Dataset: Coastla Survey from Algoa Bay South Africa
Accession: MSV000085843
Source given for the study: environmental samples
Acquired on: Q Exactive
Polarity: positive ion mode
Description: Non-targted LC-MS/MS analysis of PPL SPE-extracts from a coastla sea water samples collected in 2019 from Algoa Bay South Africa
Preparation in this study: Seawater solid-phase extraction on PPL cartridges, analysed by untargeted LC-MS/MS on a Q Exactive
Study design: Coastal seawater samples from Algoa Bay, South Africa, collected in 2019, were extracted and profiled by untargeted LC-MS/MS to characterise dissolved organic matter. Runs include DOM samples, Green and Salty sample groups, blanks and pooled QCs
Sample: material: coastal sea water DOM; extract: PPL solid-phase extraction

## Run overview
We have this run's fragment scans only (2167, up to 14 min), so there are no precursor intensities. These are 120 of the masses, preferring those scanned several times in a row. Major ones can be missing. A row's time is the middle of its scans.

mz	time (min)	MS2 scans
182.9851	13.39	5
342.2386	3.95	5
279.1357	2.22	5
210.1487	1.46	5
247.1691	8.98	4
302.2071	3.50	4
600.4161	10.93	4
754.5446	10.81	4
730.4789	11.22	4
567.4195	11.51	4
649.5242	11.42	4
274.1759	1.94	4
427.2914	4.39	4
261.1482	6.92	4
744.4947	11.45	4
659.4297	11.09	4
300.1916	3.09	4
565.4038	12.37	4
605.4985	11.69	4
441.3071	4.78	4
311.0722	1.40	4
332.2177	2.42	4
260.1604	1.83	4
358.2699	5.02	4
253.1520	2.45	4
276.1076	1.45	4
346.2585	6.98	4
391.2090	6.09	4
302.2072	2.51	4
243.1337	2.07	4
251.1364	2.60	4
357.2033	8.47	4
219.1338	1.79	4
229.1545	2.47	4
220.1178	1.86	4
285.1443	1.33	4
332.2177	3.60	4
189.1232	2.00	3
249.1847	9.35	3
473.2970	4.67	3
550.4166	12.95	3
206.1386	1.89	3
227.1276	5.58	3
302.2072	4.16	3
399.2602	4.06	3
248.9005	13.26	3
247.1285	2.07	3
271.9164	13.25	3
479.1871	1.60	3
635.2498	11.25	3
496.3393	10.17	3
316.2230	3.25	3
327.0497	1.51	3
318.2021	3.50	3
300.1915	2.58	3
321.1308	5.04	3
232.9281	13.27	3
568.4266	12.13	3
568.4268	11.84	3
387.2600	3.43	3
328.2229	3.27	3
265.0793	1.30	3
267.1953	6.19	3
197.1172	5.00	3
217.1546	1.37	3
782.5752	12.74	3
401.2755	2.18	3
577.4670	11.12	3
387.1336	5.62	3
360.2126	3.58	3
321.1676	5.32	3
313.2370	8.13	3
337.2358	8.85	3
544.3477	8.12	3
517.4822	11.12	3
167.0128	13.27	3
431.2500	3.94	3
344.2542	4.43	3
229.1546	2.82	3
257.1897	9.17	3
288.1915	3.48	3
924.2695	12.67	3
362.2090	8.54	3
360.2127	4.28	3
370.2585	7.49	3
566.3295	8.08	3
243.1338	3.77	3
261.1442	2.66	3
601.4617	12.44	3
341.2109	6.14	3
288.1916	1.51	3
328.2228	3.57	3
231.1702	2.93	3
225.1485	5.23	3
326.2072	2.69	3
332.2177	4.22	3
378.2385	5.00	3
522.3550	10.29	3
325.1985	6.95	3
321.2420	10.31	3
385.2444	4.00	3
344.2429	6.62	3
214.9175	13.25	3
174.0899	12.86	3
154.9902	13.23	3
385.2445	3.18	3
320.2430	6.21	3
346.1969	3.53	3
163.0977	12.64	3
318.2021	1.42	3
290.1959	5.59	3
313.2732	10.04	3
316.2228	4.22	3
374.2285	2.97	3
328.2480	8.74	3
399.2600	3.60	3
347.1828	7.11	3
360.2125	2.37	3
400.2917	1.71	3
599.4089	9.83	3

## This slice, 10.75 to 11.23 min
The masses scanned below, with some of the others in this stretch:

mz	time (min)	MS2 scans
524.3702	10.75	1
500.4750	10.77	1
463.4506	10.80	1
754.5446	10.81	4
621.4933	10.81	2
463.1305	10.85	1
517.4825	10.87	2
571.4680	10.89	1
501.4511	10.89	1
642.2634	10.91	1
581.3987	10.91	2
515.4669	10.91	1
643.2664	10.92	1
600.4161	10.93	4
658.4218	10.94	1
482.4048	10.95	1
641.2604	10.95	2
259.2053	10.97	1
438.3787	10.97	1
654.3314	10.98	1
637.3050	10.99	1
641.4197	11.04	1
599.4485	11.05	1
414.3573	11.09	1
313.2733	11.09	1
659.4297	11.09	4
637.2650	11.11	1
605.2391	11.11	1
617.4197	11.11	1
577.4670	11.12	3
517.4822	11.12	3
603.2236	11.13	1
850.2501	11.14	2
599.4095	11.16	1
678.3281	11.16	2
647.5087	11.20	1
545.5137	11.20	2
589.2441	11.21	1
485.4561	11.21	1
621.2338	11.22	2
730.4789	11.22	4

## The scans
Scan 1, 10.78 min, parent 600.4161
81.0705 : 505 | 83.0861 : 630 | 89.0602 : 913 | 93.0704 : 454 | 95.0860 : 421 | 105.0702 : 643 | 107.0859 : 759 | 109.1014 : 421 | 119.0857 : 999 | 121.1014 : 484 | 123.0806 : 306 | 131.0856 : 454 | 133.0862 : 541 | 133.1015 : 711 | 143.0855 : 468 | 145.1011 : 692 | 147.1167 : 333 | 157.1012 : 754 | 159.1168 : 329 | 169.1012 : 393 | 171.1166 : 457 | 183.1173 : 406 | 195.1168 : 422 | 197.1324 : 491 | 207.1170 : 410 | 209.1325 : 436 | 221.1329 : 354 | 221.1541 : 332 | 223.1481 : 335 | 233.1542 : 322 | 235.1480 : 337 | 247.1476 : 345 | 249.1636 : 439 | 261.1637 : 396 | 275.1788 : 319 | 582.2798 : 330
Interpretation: By mass alone: 171.1166 C13H15+, 169.1012 C13H13+, 159.1168 C12H15+, 157.1012 C12H13+, 147.1167 C11H15+, 145.1011 C11H13+, 143.0855 C11H11+, 133.1015 C10H13+, 133.0862 C6H13O3+, 131.0856 C10H11+, 123.0806 C8H11O+, 119.0857 C9H11+, 109.1014 C8H13+, 107.0859 C8H11+, 105.0702 C8H9+, 95.0860 C7H11+, 93.0704 C7H9+, 89.0602 C4H9O2+, 83.0861 C6H11+, 81.0705 C6H9+. Often a marker: 133.0862 (polyethylene glycol unit), 89.0602 (polyethylene glycol unit); isomers are possible.

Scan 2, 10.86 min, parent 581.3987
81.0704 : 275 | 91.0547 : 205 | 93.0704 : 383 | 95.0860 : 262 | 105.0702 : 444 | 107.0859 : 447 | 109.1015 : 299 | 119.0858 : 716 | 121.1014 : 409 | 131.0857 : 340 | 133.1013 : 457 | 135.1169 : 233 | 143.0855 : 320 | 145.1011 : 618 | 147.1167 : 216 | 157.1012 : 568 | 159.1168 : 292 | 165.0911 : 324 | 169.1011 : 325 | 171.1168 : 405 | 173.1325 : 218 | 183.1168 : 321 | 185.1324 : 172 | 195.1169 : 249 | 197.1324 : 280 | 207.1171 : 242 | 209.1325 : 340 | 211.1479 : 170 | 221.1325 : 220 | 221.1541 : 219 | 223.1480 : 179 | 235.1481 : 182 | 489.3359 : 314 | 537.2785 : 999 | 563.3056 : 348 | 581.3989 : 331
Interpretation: Likely formula C40H52O3 ([M+H]+, ion C40H53O3+). Estimated probability 0.79.
Peaks:
- 81.0704 C6H9+
- 91.0547 C7H7+
- 93.0704 C7H9+
- 95.0860 C7H11+
- 105.0702 C8H9+
- 107.0859 C8H11+
- 109.1015 C8H13+
- 119.0858 C9H11+
- 131.0857 C10H11+
- 133.1013 C10H13+
- 135.1169 C10H15+
- 143.0855 C11H11+
- 145.1011 C11H13+
- 147.1167 C11H15+
- 157.1012 C12H13+
- 159.1168 C12H15+
- 165.0911 C10H13O2+
- 169.1011 C13H13+
- 171.1168 C13H15+
- 173.1325 C13H17+
- 183.1168 C14H15+
- 185.1324 C14H17+
- 195.1169 C15H15+
- 197.1324 C15H17+
- 207.1171 C16H15+
- 209.1325 C16H17+
- 211.1479 C16H19+
- 221.1325 C17H17+
- 221.1541 C14H21O2+
- 223.1480 C17H19+
- 235.1481 C18H19+
- 489.3359 C33H45O3+
- 581.3989 C40H53O3+ precursor

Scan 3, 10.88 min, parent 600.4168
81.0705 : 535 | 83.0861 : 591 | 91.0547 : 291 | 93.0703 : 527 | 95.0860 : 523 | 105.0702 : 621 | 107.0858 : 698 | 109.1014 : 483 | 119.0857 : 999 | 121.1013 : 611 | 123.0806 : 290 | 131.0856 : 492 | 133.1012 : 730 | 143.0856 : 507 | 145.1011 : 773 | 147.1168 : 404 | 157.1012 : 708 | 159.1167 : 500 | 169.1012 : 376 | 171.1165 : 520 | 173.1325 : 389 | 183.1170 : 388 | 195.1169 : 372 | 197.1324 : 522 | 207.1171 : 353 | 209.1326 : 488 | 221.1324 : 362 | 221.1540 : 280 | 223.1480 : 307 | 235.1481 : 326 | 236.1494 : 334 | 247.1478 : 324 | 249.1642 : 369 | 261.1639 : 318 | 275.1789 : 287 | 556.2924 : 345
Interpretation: By mass alone: 173.1325 C13H17+, 171.1165 C13H15+, 169.1012 C13H13+, 159.1167 C12H15+, 157.1012 C12H13+, 147.1168 C11H15+, 145.1011 C11H13+, 143.0856 C11H11+, 133.1012 C10H13+, 131.0856 C10H11+, 123.0806 C8H11O+, 119.0857 C9H11+, 109.1014 C8H13+, 107.0858 C8H11+, 105.0702 C8H9+, 95.0860 C7H11+, 93.0703 C7H9+, 91.0547 C7H7+, 83.0861 C6H11+, 81.0705 C6H9+. Often a marker: 91.0547 (benzyl or tropylium); isomers are possible. Formula candidates: C36H59NO4P+, score 0.31.

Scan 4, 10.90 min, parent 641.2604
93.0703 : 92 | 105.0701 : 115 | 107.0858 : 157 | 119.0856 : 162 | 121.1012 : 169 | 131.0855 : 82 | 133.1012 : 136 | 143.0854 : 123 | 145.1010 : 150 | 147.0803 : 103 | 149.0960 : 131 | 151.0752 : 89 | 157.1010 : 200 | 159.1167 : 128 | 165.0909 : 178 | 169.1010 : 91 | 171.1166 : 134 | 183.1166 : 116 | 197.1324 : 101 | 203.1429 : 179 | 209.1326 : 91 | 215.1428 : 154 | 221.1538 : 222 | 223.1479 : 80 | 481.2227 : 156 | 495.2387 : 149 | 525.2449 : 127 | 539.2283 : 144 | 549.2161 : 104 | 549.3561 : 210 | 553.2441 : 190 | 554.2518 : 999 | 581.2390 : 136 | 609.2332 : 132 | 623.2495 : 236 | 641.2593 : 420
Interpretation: Likely formula C35H36N4O8 ([M+H]+, ion C35H37N4O8+). A better scan would help confirm this. Estimated probability 0.90.
Peaks:
- 93.0703 C7H9+
- 105.0701 C8H9+
- 107.0858 C8H11+
- 119.0856 C9H11+
- 131.0855 C10H11+
- 133.1012 C10H13+
- 143.0854 C11H11+
- 145.1010 C11H13+
- 147.0803 C10H11O+
- 149.0960 C10H13O+
- 151.0752 C9H11O2+
- 157.1010 C12H13+
- 159.1167 C12H15+
- 165.0909 C10H13O2+
- 169.1010 C13H13+
- 171.1166 C13H15+
- 183.1166 C14H15+
- 197.1324 C15H17+
- 203.1429 C14H19O+
- 209.1326 C16H17+
- 215.1428 C15H19O+
- 221.1538 C14H21O2+
- 223.1479 C17H19+
- 539.2283 C31H31N4O5+
- 549.2161 C34H31NO6+•
- 553.2441 C32H33N4O5+
- 581.2390 C33H33N4O6+
- 609.2332 C34H33N4O7+
- 623.2495 C35H35N4O7+
- 641.2593 C35H37N4O8+ precursor

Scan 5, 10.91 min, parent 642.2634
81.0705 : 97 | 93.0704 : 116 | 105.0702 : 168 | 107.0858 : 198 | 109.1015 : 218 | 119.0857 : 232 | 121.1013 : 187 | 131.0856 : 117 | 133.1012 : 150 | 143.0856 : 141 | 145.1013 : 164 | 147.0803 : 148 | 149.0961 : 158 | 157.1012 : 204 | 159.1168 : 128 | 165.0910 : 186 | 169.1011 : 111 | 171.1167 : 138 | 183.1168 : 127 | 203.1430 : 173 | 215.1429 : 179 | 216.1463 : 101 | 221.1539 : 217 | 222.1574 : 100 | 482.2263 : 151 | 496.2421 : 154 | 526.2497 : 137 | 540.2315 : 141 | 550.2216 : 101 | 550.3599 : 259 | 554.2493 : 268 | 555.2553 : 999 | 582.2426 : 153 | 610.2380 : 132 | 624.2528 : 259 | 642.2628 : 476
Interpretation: Likely formula C35H36N4O8 ([M+H]+, ion C35H37N4O8+). What was isolated is the M+1 isotope of that ion. Estimated probability 0.80.

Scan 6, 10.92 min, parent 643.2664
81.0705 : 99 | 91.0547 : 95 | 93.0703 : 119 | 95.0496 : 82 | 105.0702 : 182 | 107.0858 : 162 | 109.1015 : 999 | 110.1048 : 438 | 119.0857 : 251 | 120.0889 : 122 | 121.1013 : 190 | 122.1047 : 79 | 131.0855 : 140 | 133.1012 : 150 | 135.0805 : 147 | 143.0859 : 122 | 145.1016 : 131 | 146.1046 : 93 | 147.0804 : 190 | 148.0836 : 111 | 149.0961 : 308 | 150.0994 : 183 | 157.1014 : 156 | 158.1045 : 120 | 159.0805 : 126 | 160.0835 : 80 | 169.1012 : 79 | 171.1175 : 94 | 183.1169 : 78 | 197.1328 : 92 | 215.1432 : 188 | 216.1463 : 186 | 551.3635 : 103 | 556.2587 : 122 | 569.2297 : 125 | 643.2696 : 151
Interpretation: By mass alone: 171.1175 C13H15+, 169.1012 C13H13+, 157.1014 C12H13+, 149.0961 C10H13O+, 145.1016 C11H13+, 143.0859 C11H11+, 135.0805 C9H11O+, 133.1012 C10H13+, 131.0855 C10H11+, 119.0857 C9H11+, 109.1015 C8H13+, 107.0858 C8H11+, 105.0702 C8H9+, 95.0496 C6H7O+, 93.0703 C7H9+, 91.0547 C7H7+, 81.0705 C6H9+.

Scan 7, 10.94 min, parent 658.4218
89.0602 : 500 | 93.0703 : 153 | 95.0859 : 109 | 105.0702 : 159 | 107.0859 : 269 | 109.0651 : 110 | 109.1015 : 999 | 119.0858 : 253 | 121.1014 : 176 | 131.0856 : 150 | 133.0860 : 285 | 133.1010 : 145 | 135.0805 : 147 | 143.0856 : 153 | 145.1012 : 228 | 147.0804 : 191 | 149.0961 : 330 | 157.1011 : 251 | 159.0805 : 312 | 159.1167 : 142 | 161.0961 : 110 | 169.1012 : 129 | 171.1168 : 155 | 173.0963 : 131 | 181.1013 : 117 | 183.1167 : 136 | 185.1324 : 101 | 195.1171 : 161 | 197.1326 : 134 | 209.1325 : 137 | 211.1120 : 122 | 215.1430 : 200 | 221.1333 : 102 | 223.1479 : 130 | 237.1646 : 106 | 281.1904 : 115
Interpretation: By mass alone: 171.1168 C13H15+, 169.1012 C13H13+, 159.1167 C12H15+, 157.1011 C12H13+, 149.0961 C10H13O+, 145.1012 C11H13+, 143.0856 C11H11+, 135.0805 C9H11O+, 133.1010 C10H13+, 133.0860 C6H13O3+, 131.0856 C10H11+, 119.0858 C9H11+, 109.1015 C8H13+, 109.0651 C7H9O+, 107.0859 C8H11+, 105.0702 C8H9+, 95.0859 C7H11+, 93.0703 C7H9+, 89.0602 C4H9O2+. Often a marker: 133.0860 (polyethylene glycol unit), 89.0602 (polyethylene glycol unit); isomers are possible.

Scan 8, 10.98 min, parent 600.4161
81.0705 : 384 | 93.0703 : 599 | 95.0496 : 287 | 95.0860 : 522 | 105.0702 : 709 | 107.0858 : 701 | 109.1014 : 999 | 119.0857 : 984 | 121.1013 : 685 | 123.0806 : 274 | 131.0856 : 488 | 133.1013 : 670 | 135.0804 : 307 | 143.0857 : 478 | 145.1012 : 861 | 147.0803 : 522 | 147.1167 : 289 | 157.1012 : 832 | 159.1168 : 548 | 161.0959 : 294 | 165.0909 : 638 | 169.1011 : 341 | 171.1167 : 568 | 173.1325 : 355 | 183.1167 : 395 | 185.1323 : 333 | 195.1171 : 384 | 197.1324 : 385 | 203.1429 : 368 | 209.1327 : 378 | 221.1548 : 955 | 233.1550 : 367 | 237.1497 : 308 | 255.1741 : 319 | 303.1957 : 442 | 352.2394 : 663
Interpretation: By mass alone: 173.1325 C13H17+, 171.1167 C13H15+, 169.1011 C13H13+, 161.0959 C11H13O+, 159.1168 C12H15+, 157.1012 C12H13+, 147.1167 C11H15+, 147.0803 C10H11O+, 145.1012 C11H13+, 143.0857 C11H11+, 135.0804 C9H11O+, 133.1013 C10H13+, 131.0856 C10H11+, 123.0806 C8H11O+, 119.0857 C9H11+, 109.1014 C8H13+, 107.0858 C8H11+, 105.0702 C8H9+, 95.0860 C7H11+, 95.0496 C6H7O+, 93.0703 C7H9+, 81.0705 C6H9+. Formula candidates: C36H59NO4P+, score 0.12.

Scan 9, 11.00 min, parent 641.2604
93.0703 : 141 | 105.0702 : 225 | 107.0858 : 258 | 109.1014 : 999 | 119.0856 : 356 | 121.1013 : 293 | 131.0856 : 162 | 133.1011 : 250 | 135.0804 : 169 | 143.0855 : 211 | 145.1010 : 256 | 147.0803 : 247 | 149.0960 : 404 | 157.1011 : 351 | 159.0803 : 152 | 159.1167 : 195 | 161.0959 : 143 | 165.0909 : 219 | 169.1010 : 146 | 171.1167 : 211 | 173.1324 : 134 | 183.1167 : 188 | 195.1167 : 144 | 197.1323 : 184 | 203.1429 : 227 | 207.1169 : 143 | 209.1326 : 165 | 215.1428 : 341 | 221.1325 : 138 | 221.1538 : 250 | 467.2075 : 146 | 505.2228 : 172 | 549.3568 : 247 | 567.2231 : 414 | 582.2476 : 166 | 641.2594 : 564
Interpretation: Likely formula C35H36N4O8 ([M+H]+, ion C35H37N4O8+). A better scan would help confirm this. Estimated probability 0.81.
Peaks:
- 93.0703 C7H9+
- 105.0702 C8H9+
- 107.0858 C8H11+
- 109.1014 C8H13+
- 119.0856 C9H11+
- 131.0856 C10H11+
- 133.1011 C10H13+
- 135.0804 C9H11O+
- 143.0855 C11H11+
- 145.1010 C11H13+
- 147.0803 C10H11O+
- 149.0960 C10H13O+
- 157.1011 C12H13+
- 159.0803 C11H11O+
- 159.1167 C12H15+
- 161.0959 C11H13O+
- 165.0909 C10H13O2+
- 169.1010 C13H13+
- 171.1167 C13H15+
- 173.1324 C13H17+
- 183.1167 C14H15+
- 195.1167 C15H15+
- 197.1323 C15H17+
- 203.1429 C14H19O+
- 207.1169 C16H15+
- 209.1326 C16H17+
- 215.1428 C15H19O+
- 221.1325 C17H17+
- 221.1538 C14H21O2+
- 567.2231 C32H31N4O6+
- 641.2594 C35H37N4O8+ precursor

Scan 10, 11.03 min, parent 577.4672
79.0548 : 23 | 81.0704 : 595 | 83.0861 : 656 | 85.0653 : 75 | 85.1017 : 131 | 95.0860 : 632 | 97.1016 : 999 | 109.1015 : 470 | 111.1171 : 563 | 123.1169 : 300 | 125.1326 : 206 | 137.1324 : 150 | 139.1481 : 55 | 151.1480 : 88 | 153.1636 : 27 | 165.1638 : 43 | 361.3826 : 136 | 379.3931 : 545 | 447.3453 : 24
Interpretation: Likely CC(O)CCCCCCCCCCCCCCCCCCCCCC(O)CCOC1OC(CO)C(O)C(O)C1O or a close isomer (C32H64O8, [M+H]+). Estimated probability 0.77. Likely class: Fatty Acyls.
Peaks:
- 81.0704 C6H9+
- 83.0861 C6H11+
- 85.0653 C5H9O+
- 85.1017 C6H13+
- 95.0860 C7H11+
- 97.1016 C7H13+
- 109.1015 C8H13+
- 111.1171 C8H15+
- 123.1169 C9H15+
- 125.1326 C9H17+
- 137.1324 C10H17+
- 139.1481 C10H19+
- 151.1480 C11H19+
- 165.1638 C12H21+
- 379.3931 C26H51O+

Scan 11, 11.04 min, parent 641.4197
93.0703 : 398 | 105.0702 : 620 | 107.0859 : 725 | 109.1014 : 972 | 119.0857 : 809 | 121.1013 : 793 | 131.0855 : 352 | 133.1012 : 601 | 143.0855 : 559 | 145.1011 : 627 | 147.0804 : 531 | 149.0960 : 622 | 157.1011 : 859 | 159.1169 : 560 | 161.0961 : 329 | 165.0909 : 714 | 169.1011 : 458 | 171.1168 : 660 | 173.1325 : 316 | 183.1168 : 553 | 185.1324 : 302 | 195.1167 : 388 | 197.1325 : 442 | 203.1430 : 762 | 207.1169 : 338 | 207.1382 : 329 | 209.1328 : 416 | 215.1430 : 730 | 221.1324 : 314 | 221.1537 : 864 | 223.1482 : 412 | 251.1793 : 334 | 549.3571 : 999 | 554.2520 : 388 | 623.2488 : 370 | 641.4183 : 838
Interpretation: Ion formula C42H57O5+; adduct and structure open. Estimated probability 0.95. Likely class: Prenol lipids.
Peaks:
- 93.0703 C7H9+
- 105.0702 C8H9+
- 107.0859 C8H11+
- 109.1014 C8H13+
- 119.0857 C9H11+
- 131.0855 C10H11+
- 133.1012 C10H13+
- 143.0855 C11H11+
- 145.1011 C11H13+
- 147.0804 C10H11O+
- 149.0960 C10H13O+
- 157.1011 C12H13+
- 159.1169 C12H15+
- 161.0961 C11H13O+
- 165.0909 C10H13O2+
- 169.1011 C13H13+
- 171.1168 C13H15+
- 173.1325 C13H17+
- 183.1168 C14H15+
- 185.1324 C14H17+
- 195.1167 C15H15+
- 197.1325 C15H17+
- 203.1430 C14H19O+
- 207.1169 C16H15+
- 207.1382 C13H19O2+
- 209.1328 C16H17+
- 215.1430 C15H19O+
- 221.1324 C17H17+
- 221.1537 C14H21O2+
- 223.1482 C17H19+
- 251.1793 C19H23+
- 549.3571 C35H49O5+
- 641.4183 C42H57O5+ precursor
Possible structures for C42H58O6 [M+H-H2O]+ (probability):
- Fucoxanthin, CC(=O)OC1CC(C)(C)C(=C=CC(C)=CC=CC(C)=CC=CC=C(C)C=CC=C(C)C(=O)CC23OC2(C)CC(O)CC3(C)C)C(C)(O)C1, p=23%
- not listed, p=77%

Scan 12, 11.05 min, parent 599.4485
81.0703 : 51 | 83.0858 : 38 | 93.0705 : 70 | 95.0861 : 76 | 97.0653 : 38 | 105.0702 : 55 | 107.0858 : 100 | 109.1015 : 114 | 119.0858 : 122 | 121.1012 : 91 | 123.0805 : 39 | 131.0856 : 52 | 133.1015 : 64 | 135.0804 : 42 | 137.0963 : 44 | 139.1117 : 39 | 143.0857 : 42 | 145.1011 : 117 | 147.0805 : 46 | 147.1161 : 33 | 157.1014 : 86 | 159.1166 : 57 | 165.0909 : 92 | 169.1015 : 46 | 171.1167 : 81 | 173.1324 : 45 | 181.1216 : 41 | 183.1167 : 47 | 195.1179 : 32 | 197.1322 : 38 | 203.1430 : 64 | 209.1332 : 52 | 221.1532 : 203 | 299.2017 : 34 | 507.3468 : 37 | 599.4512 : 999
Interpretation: Appears at about the same time as scan 10, and together they fit one molecule, C32H64O8, as [M+H]+ there and [M+Na]+ here. Likely CC(O)CCCCCCCCCCCCCCCCCCCCCC(O)CCOC1OC(CO)C(O)C(O)C1O or a close isomer (C32H64O8, [M+Na]+). Estimated probability 0.72. Likely class: Fatty Acyls. This ion alone may not settle the call.
Peaks:
- 81.0703 C6H9+
- 83.0858 C6H11+
- 93.0705 C7H9+
- 95.0861 C7H11+
- 97.0653 C6H9O+
- 105.0702 C8H9+
- 107.0858 C8H11+
- 109.1015 C8H13+
- 119.0858 C9H11+
- 123.0805 C8H11O+
- 131.0856 C10H11+
- 133.1015 C10H13+
- 135.0804 C9H11O+
- 137.0963 C9H13O+
- 139.1117 C9H15O+
- 143.0857 C11H11+
- 145.1011 C11H13+
- 147.0805 C10H11O+
- 147.1161 C11H15+
- 157.1014 C12H13+
- 159.1166 C12H15+
- 165.0909 C10H13O2+
- 169.1015 C13H13+
- 171.1167 C13H15+
- 173.1324 C13H17+
- 181.1216 C11H17O2+
- 183.1167 C14H15+
- 195.1179 C15H15+
- 197.1322 C15H17+
- 203.1430 C14H19O+
- 209.1332 C16H17+
- 221.1532 C14H21O2+
- 299.2017 C20H27O2+
- 599.4512 C32H64NaO8+ precursor

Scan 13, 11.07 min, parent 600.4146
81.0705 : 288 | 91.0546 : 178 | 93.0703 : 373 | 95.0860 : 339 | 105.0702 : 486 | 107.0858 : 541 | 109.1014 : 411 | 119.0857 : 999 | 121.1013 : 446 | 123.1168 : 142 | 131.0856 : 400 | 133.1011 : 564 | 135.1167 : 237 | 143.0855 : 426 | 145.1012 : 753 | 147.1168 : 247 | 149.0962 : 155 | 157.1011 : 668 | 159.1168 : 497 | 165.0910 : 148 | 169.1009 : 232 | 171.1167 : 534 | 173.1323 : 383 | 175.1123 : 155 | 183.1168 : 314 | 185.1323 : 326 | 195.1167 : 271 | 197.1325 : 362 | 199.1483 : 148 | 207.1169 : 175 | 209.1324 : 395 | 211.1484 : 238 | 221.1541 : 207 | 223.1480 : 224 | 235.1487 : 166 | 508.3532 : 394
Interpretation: Tentative composition C40H55O4+. What was isolated is the M+1 isotope of that ion. Estimated probability 0.84.

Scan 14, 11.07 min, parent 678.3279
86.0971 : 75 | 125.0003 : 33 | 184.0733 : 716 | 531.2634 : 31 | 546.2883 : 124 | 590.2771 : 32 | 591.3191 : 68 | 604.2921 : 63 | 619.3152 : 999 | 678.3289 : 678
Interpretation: Neutral losses: C5H8O4 to 546.2883. By mass alone: 86.0971 C5H12N+.

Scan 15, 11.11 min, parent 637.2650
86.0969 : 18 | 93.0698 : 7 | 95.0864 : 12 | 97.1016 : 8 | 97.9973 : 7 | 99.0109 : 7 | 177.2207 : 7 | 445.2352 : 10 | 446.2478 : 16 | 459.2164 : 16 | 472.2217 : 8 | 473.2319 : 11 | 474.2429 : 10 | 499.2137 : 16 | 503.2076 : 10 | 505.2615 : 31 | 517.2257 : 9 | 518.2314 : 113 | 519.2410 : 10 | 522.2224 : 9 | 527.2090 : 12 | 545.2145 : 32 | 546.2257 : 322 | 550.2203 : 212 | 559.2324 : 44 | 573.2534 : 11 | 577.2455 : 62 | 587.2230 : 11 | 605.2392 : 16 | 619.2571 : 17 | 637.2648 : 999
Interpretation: Tentative composition C36H37N4O7+. The call may need more than this one scan. Estimated probability 0.55.
Peaks:
- 86.0969 C5H12N+
- 446.2478 C32H32NO+
- 459.2164 C29H31O5+
- 505.2615 C32H33N4O2+
- 546.2257 C30H32N3O7+
- 550.2203 C32H30N4O5+•
- 559.2324 C31H33N3O7+•
- 577.2455 C34H33N4O5+
- 605.2392 C35H33N4O6+
- 619.2571 C36H35N4O6+
- 637.2648 C36H37N4O7+ precursor

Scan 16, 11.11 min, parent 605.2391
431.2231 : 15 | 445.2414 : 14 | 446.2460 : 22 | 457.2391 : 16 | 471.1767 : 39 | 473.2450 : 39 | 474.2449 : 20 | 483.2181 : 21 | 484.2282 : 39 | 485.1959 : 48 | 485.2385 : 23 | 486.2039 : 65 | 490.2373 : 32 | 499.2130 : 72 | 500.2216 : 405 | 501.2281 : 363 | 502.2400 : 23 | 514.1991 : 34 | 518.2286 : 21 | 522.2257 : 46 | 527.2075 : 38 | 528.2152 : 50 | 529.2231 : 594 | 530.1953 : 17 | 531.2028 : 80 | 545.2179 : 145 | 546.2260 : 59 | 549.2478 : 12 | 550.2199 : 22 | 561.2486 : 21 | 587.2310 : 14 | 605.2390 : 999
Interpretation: [M+H]+ of C35H32N4O6; best candidate, uncertain: C=Cc1c(C)c2cc3nc(c4c5[nH]c(cc6nc(cc1[nH]2)C(C)=C6CC)c(C)c5C(=O)C4(O)C(=O)OC)C(C=CC(=O)O)=C3C. Estimated probability 0.55. Likely class: Tetrapyrroles and derivatives.
Peaks:
- 484.2282 C34H30NO2+
- 485.1959 C30H29O6+
- 486.2039 C28H28N3O5+
- 490.2373 C33H32NO3+
- 500.2216 C34H30NO3+
- 514.1991 C29H28N3O6+
- 527.2075 C33H27N4O3+
- 528.2152 C30H30N3O6+
- 529.2231 C33H29N4O3+
- 531.2028 C32H27N4O4+
- 545.2179 C33H29N4O4+
- 605.2390 C35H33N4O6+ precursor
Possible structures for C35H32N4O6 [M+H]+ (probability):
- C=Cc1c(C)c2cc3nc(c4c5[nH]c(cc6nc(cc1[nH]2)C(C)=C6CC)c(C)c5C(=O)C4(O)C(=O)OC)C(C=CC(=O)O)=C3C, p=55%
- not listed, p=45%

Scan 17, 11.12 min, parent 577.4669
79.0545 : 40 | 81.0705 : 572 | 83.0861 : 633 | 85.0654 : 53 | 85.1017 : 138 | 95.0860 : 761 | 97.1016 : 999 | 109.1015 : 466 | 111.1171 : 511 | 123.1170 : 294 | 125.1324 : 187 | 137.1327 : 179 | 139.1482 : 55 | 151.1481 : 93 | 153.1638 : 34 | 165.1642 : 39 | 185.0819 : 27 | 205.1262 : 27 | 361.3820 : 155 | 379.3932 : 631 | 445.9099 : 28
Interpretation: Likely CC(O)CCCCCCCCCCCCCCCCCCCCCC(O)CCOC1OC(CO)C(O)C(O)C1O or a close isomer (C32H64O8, [M+H]+). Estimated probability 0.77.
Peaks:
- 79.0545 C6H7+
- 81.0705 C6H9+
- 83.0861 C6H11+
- 85.0654 C5H9O+
- 85.1017 C6H13+
- 95.0860 C7H11+
- 97.1016 C7H13+
- 109.1015 C8H13+
- 111.1171 C8H15+
- 123.1170 C9H15+
- 125.1324 C9H17+
- 137.1327 C10H17+
- 139.1482 C10H19+
- 151.1481 C11H19+
- 379.3932 C26H51O+

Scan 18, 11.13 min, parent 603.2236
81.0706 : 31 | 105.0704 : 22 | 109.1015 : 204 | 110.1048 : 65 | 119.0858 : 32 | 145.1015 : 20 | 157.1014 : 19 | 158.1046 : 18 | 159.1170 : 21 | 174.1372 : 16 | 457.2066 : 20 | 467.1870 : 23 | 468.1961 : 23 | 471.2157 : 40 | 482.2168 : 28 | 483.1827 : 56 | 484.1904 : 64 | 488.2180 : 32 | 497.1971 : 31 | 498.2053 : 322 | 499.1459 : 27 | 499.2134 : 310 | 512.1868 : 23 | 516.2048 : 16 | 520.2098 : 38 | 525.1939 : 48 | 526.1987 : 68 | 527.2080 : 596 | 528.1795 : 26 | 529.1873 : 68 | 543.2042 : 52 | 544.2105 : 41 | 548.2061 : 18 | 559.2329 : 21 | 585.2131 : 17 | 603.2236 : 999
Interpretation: Tentative composition C35H31N4O6+. This ion alone may not settle the call. Estimated probability 0.55.
Peaks:
- 81.0706 C6H9+
- 109.1015 C8H13+
- 119.0858 C9H11+
- 483.1827 C31H23N4O2+
- 484.1904 C33H26NO3+
- 526.1987 C30H28N3O6+
- 527.2080 C33H27N4O3+
- 529.1873 C32H25N4O4+
- 543.2042 C33H27N4O4+
- 603.2236 C35H31N4O6+ precursor

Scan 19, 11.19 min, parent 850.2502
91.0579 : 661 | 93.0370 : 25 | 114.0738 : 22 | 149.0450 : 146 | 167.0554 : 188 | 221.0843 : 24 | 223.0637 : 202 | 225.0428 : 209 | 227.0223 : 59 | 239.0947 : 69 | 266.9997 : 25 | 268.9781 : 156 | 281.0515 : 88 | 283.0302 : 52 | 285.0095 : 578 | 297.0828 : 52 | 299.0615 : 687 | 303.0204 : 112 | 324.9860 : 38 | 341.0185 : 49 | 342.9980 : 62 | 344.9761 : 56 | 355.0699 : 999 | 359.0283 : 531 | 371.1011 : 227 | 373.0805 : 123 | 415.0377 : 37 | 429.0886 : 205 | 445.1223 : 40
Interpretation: Reads as siloxane background ion. Estimated probability 0.95.

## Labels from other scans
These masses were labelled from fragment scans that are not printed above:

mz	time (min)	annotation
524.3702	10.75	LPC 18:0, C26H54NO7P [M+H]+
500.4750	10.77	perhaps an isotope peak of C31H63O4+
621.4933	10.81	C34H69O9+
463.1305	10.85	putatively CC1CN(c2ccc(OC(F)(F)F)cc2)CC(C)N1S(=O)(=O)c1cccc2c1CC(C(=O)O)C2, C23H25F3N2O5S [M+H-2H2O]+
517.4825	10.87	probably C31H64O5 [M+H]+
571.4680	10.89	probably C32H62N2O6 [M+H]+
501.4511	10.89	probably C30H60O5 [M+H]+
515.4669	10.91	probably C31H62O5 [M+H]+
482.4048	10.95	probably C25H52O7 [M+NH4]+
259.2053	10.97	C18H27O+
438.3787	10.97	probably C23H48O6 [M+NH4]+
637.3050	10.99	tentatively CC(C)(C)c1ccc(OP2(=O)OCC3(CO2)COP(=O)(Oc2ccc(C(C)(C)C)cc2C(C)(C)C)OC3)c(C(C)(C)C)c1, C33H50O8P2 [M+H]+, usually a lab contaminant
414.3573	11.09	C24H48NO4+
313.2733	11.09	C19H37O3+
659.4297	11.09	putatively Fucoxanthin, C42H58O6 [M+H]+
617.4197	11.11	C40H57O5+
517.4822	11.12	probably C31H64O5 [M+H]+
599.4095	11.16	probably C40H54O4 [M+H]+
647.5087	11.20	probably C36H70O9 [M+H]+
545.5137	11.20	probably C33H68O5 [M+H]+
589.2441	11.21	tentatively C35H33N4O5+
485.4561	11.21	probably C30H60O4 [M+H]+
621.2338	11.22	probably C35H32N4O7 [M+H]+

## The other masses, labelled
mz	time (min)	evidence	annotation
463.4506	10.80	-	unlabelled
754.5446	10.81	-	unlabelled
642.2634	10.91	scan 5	perhaps an isotope peak of C35H37N4O8+
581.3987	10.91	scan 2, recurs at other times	probably C40H52O3 [M+H]+ (perhaps background, or a peak's tail)
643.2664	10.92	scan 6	unlabelled
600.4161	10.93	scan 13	perhaps an isotope peak of C40H55O4+
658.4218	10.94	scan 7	unlabelled
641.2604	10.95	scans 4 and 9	probably C35H36N4O8 [M+H]+
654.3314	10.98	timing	probably [M+NH4]+ of the molecule that gives 637.3050 (C33H50O8P2), usually a lab contaminant
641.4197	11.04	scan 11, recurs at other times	C42H57O5+ (perhaps background, or a peak's tail)
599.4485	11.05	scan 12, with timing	probably [M+Na]+ of the molecule that gives 577.4670 (C32H64O8)
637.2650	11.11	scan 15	tentatively C36H37N4O7+
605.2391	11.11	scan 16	tentatively C=Cc1c(C)c2cc3nc(c4c5[nH]c(cc6nc(cc1[nH]2)C(C)=C6CC)c(C)c5C(=O)C4(O)C(=O)OC)C(C=CC(=O)O)=C3C, C35H32N4O6 [M+H]+
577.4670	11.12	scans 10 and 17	likely CC(O)CCCCCCCCCCCCCCCCCCCCCC(O)CCOC1OC(CO)C(O)C(O)C1O or an isomer, C32H64O8 [M+H]+
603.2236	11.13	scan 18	tentatively C35H31N4O6+
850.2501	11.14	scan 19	probably a siloxane background ion
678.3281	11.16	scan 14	unlabelled
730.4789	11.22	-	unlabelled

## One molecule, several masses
- At 10.99 min, 2 masses probably come from one molecule, tentatively CC(C)(C)c1ccc(OP2(=O)OCC3(CO2)COP(=O)(Oc2ccc(C(C)(C)C)cc2C(C)(C)C)OC3)c(C(C)(C)C)c1 (C33H50O8P2), usually a lab contaminant: 637.3050 [M+H]+ and 654.3314 [M+NH4]+.
- At 11.12 min, 2 masses probably come from one molecule, likely CC(O)CCCCCCCCCCCCCCCCCCCCCC(O)CCOC1OC(CO)C(O)C(O)C1O or an isomer (C32H64O8): 577.4670 [M+H]+ and 599.4485 [M+Na]+.